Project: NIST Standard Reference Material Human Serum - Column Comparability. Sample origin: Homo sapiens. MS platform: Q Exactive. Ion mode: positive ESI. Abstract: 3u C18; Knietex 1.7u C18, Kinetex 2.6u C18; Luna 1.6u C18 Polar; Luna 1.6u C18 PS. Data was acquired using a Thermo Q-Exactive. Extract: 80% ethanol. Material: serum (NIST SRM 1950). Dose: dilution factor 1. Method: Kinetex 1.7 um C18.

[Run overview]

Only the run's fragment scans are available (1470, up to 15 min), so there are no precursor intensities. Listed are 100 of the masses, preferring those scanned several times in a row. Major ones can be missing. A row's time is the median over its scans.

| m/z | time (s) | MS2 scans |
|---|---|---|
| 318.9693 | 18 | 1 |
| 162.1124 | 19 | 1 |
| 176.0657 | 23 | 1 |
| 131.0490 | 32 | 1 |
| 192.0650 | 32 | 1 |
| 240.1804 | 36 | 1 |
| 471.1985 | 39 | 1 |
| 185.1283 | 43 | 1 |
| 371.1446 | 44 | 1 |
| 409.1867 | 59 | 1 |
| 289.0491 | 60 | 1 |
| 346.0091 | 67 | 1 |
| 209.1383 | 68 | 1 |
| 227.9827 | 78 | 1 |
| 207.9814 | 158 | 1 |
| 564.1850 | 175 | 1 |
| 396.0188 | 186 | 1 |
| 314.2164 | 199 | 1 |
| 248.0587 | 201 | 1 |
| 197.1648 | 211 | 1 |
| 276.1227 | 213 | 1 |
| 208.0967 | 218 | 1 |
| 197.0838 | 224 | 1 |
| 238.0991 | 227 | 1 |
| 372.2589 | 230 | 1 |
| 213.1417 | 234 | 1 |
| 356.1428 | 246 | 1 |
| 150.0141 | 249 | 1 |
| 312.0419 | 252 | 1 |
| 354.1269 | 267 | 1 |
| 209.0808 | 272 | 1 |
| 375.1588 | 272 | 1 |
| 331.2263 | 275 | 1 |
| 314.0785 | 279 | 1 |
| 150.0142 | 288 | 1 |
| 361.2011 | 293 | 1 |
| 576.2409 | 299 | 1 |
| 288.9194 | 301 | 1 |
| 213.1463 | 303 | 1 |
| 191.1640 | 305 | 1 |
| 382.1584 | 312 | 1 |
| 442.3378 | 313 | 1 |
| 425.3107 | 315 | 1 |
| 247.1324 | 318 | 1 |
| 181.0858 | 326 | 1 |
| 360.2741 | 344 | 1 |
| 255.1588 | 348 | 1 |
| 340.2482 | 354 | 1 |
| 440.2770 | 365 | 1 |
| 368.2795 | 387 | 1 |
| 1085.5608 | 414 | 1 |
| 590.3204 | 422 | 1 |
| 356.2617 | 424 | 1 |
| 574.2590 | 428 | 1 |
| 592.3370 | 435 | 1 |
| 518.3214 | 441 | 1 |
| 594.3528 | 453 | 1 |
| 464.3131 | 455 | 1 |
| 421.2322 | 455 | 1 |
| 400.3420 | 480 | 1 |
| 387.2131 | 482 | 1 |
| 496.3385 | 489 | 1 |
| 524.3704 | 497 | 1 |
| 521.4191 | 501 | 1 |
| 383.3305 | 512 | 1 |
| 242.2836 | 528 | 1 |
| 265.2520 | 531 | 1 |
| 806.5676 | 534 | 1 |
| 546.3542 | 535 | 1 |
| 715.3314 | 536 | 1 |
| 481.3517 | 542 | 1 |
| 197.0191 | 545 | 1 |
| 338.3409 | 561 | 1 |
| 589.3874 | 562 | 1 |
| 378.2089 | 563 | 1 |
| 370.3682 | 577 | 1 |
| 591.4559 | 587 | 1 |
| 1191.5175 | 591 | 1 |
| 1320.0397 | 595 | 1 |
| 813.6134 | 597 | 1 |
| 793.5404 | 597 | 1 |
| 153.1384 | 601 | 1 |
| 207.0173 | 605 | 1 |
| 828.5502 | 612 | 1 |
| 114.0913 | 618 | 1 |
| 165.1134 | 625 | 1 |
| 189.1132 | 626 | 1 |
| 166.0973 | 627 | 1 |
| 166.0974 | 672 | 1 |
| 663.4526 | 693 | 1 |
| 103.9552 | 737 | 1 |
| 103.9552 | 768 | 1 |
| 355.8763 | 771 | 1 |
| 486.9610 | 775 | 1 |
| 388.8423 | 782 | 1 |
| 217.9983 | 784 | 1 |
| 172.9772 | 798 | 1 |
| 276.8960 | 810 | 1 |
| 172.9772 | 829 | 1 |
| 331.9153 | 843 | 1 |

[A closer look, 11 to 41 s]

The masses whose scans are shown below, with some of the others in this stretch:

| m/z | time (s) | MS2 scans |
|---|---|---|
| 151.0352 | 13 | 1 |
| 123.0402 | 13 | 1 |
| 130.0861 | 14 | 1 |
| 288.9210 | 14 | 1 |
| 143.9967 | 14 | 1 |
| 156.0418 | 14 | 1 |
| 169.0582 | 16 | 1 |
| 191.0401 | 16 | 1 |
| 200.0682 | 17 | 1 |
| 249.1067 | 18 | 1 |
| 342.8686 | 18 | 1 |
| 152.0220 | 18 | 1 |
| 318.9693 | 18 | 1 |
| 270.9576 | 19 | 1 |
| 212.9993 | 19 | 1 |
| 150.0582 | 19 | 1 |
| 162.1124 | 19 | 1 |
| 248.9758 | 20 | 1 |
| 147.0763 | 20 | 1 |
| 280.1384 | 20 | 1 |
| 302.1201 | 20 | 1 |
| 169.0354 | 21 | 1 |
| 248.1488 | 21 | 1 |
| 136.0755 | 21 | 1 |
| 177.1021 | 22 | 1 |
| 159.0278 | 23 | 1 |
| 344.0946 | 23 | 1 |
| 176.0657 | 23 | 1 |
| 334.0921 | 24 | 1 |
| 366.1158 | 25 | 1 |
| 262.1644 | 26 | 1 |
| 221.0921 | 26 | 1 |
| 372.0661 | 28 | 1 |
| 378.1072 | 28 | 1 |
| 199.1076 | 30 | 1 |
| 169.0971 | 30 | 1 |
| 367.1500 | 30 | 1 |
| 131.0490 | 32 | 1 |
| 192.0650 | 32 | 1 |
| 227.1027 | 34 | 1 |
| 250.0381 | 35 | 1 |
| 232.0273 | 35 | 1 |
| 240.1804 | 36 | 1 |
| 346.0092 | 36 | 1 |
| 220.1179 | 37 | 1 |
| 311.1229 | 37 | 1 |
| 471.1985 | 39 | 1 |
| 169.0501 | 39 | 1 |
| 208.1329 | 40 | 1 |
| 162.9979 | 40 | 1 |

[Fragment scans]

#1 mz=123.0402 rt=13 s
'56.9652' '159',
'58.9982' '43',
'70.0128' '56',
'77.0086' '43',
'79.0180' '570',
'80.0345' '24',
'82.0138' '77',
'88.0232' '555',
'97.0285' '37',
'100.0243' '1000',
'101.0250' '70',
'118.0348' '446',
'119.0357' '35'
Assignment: Probably not a sample metabolite as such: magnesium adduct ion, MgC4H7N2O+. This scan alone may not settle the call.

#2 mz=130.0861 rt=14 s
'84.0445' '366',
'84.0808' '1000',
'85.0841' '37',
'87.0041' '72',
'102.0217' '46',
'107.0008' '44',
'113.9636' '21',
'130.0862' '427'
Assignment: [M+H]+ of C6H11NO2; best candidate, uncertain: Pipecolic acid, O=C(O)C1CCCCN1.
Possible structures for C6H11NO2 [M+H]+ (probability): Pipecolic acid, O=C(O)C1CCCCN1 (69%); something else (31%)

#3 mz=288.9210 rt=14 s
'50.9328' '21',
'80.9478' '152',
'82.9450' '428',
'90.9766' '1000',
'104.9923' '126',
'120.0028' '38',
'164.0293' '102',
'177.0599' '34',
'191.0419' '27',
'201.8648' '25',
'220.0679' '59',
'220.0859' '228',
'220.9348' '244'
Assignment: Reads as inorganic or metal-containing ion.

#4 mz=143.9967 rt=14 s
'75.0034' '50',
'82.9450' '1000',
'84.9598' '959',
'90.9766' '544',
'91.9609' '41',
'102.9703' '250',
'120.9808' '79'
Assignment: Reads as inorganic or metal-containing ion.

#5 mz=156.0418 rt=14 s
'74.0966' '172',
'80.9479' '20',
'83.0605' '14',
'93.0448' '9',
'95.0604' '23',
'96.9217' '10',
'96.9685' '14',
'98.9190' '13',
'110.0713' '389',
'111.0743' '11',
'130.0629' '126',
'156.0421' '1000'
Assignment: Reads as inorganic or metal-containing ion. This scan alone may not settle the call.

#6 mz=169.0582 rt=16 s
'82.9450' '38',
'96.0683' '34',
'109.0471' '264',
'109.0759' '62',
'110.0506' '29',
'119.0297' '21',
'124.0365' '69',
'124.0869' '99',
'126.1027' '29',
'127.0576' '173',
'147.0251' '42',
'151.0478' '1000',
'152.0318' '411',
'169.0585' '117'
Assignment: Likely Glutamine, NC(=O)CCC(N)C(=O)O (C5H10N2O3, [M+Na]+).
Possible structures for C5H10N2O3 [M+Na]+ (probability): Glutamine, NC(=O)CCC(N)C(=O)O (74%); Isoglutamine, NC(=O)C(N)CCC(=O)O (3%); something else (23%)

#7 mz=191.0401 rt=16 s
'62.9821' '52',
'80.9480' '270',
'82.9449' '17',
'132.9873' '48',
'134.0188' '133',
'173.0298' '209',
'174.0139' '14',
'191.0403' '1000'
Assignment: Appears at about the same time as scan 6, and the two masses fit one molecule, C5H10N2O3, as [M+Na]+ there and [M+2Na-H]+ here. From this scan alone: Reads as inorganic or metal-containing ion. This scan alone may not settle the call.

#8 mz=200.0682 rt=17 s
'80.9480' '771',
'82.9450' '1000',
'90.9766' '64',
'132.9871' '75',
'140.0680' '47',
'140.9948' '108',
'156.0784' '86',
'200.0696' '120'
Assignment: Ion formula probably C7H15KNO3+. Another ion of the same compound would help confirm this. Much of the strong signal is not assigned to this ion.

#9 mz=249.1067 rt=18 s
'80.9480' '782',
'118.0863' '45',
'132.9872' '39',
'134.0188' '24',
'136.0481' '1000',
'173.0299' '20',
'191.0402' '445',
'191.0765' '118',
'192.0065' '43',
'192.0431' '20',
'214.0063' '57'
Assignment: Ion formula probably C8H14N6NaO2+.

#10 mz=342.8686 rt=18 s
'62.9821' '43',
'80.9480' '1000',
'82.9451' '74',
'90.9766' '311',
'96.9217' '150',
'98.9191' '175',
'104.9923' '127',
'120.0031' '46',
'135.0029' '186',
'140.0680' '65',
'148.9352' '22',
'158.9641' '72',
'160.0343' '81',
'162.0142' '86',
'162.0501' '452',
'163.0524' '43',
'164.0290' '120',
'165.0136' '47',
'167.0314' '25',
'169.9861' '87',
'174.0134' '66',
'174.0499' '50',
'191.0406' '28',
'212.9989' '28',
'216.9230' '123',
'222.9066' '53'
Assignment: Reads as inorganic or metal-containing ion.

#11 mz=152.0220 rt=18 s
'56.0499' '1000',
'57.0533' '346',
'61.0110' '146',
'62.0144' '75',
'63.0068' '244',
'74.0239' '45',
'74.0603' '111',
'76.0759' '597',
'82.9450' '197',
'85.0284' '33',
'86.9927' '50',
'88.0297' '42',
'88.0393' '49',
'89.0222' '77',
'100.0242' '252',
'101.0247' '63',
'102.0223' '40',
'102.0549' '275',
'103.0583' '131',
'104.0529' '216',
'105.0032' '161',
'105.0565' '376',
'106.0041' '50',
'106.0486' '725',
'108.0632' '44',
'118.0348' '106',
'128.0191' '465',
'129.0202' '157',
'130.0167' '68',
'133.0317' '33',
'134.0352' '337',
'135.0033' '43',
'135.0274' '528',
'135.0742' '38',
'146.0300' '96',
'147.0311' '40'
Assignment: Precursor loses H2S to 118.0348.

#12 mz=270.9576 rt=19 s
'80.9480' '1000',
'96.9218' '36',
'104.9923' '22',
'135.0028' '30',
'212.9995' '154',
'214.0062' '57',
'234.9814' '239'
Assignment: Reads as inorganic or metal-containing ion.

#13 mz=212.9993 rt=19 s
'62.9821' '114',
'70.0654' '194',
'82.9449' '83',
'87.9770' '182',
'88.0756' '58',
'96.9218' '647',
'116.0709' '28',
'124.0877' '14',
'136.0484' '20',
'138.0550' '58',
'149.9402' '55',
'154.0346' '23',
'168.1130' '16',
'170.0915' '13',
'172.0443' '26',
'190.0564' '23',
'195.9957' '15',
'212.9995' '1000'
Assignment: Reads as inorganic or metal-containing ion.

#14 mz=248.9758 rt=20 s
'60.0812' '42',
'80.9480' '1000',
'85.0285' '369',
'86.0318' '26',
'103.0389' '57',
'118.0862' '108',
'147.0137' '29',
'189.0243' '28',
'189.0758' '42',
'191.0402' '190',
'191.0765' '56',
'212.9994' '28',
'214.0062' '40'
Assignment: Unknown.

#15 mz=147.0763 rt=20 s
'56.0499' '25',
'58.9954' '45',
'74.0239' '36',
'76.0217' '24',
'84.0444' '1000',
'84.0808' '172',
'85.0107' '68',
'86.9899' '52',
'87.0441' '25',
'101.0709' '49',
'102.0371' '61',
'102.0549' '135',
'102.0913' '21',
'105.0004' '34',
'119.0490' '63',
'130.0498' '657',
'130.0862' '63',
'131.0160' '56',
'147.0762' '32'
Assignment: Comes out with scan 6, and together they fit one molecule, C5H10N2O3, as [M+Na]+ there and [M+H]+ here. Glutamine, C5H10N2O3, [M+H]+, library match (level 2). SMILES N=C(O)CCC(N)C(=O)O

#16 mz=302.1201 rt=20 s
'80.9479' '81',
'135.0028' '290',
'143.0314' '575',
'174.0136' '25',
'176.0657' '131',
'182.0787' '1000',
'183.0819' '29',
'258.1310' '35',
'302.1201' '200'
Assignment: C11H21NNaO7+; most likely C11H21NO7 as [M+Na]+. No structure assigned. Another ion of the same compound would help confirm this.

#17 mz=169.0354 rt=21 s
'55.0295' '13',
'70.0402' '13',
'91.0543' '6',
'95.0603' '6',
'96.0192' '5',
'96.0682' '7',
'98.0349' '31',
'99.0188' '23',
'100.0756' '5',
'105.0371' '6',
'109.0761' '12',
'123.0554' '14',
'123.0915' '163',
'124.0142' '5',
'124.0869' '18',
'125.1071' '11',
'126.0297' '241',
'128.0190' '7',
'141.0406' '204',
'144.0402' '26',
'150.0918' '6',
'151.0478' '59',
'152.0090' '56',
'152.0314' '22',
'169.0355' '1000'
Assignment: Likely Uric acid, O=c1[nH]c(=O)c2[nH]c(O)nc2[nH]1 (C5H4N4O3, [M+H]+). This scan alone may not settle the call.
Possible structures for C5H4N4O3 [M+H]+ (probability): Uric acid, O=c1[nH]c(=O)c2[nH]c(O)nc2[nH]1 (81%); 2,4-dihydro-1H-pyrazolo[4,3-d]pyrimidine-3,5,7-trione, O=c1[nH]c(=O)c2[nH][nH]c(=O)c2[nH]1 (3%); something else (16%)

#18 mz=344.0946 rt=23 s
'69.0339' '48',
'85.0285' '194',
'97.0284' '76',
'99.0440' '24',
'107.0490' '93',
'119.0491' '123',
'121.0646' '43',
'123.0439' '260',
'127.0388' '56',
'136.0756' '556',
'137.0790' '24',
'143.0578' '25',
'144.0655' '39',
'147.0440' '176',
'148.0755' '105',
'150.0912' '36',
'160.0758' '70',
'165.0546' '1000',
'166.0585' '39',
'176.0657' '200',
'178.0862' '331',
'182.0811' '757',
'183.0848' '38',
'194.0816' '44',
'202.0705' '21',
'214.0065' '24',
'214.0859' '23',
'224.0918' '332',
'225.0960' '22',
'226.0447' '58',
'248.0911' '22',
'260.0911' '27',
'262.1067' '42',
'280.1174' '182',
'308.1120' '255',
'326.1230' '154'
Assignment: Candidate ion formulas, none certain: C18H18NO4S+, score 0.82. The first would be C18H17NO4S as [M+H]+. Low-mass fragments fit 136.0756 C8H10NO+, 123.0439 C7H7O2+, 107.0490 C7H7O+, 97.0284 C5H5O2+, 85.0285 C4H5O2+. Possible markers: 136.0756 (tyrosine immonium).

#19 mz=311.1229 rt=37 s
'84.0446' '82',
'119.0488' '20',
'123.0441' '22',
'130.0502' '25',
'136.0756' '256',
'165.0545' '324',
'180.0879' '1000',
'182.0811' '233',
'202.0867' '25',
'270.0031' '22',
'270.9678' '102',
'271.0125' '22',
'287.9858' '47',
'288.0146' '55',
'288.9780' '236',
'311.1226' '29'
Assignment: Ion formula probably C14H19N2O6+. This scan alone may not settle the call.

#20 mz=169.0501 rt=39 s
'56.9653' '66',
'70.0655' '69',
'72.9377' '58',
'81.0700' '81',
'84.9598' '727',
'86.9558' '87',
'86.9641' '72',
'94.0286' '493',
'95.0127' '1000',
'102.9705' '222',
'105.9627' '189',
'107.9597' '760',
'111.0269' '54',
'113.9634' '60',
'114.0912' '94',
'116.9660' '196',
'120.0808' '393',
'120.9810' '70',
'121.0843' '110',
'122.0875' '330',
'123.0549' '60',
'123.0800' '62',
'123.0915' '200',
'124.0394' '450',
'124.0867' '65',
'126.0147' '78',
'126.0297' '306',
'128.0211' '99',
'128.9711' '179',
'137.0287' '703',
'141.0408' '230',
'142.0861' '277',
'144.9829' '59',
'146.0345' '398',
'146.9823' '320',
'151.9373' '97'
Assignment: Low-mass fragments fit 124.0394 C6H6NO2+, 95.0127 C5H3O2+, 94.0286 C5H4NO+, 81.0700 C6H9+.

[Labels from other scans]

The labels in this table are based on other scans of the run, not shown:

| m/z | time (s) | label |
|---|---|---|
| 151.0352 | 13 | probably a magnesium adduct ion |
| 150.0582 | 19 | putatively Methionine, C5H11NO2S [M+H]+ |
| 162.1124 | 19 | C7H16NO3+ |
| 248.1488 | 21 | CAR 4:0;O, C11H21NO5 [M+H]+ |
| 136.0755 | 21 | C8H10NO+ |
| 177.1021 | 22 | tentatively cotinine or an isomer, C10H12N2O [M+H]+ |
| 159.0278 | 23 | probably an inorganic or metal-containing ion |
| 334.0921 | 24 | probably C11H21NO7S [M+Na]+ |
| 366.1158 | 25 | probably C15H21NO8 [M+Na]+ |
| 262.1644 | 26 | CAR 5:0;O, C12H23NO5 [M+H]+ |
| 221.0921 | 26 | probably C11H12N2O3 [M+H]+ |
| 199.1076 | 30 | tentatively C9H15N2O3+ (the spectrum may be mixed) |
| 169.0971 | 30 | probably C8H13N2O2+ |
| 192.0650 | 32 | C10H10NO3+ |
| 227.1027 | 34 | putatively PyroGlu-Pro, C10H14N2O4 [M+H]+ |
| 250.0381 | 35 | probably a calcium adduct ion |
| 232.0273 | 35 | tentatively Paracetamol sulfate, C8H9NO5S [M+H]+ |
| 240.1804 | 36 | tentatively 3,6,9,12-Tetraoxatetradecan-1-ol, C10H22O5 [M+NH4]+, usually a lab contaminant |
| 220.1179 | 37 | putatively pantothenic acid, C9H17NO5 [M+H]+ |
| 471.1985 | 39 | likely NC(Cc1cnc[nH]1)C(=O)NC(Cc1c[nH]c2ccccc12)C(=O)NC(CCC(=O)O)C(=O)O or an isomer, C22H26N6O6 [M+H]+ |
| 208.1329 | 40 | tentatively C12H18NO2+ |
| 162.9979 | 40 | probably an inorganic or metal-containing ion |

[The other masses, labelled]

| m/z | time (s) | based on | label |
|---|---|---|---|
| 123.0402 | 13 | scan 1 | probably a magnesium adduct ion |
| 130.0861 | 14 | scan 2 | tentatively Pipecolic acid, C6H11NO2 [M+H]+ |
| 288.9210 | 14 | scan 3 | probably an inorganic or metal-containing ion |
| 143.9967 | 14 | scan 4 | probably an inorganic or metal-containing ion |
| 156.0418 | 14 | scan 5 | probably an inorganic or metal-containing ion |
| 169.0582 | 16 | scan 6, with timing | probably [M+Na]+ of the molecule that gives 147.0763 (putatively Glutamine) |
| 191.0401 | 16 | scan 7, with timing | probably [M+2Na-H]+ of the molecule that gives 147.0763 (putatively Glutamine) |
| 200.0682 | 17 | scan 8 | tentatively C7H15KNO3+ (the spectrum may be mixed) |
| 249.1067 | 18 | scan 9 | tentatively C8H14N6NaO2+ |
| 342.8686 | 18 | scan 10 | probably an inorganic or metal-containing ion |
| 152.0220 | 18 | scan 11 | unknown |
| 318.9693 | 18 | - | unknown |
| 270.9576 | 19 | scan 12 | probably an inorganic or metal-containing ion |
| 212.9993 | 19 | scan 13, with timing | probably [M+2Na-H]+ of the molecule that gives 169.0354 (likely Uric acid) |
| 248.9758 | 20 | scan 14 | unknown |
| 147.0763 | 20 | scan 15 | putatively Glutamine, C5H10N2O3 [M+H]+ |
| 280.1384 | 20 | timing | probably [M+H]+ of the molecule that gives 302.1201 (C11H21NO7) |
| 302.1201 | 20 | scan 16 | probably C11H21NO7 [M+Na]+ |
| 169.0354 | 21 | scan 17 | likely Uric acid, C5H4N4O3 [M+H]+ |
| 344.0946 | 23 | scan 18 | unknown |
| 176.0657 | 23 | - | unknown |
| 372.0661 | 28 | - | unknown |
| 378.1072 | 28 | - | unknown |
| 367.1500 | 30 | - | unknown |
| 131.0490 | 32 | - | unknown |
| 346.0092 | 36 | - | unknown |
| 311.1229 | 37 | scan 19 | tentatively C14H19N2O6+ |
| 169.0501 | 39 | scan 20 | unknown |

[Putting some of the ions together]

- At 20 s, 3 masses probably come from one molecule, putatively Glutamine (C5H10N2O3): 147.0763 [M+H]+, 169.0582 [M+Na]+ and 191.0401 [M+2Na-H]+.
- At 20 s, 2 masses probably come from one molecule, C11H21NO7: 302.1201 [M+Na]+ and 280.1384 [M+H]+.
- At 21 s, 2 masses probably come from one molecule, likely Uric acid (C5H4N4O3): 169.0354 [M+H]+ and 212.9993 [M+2Na-H]+.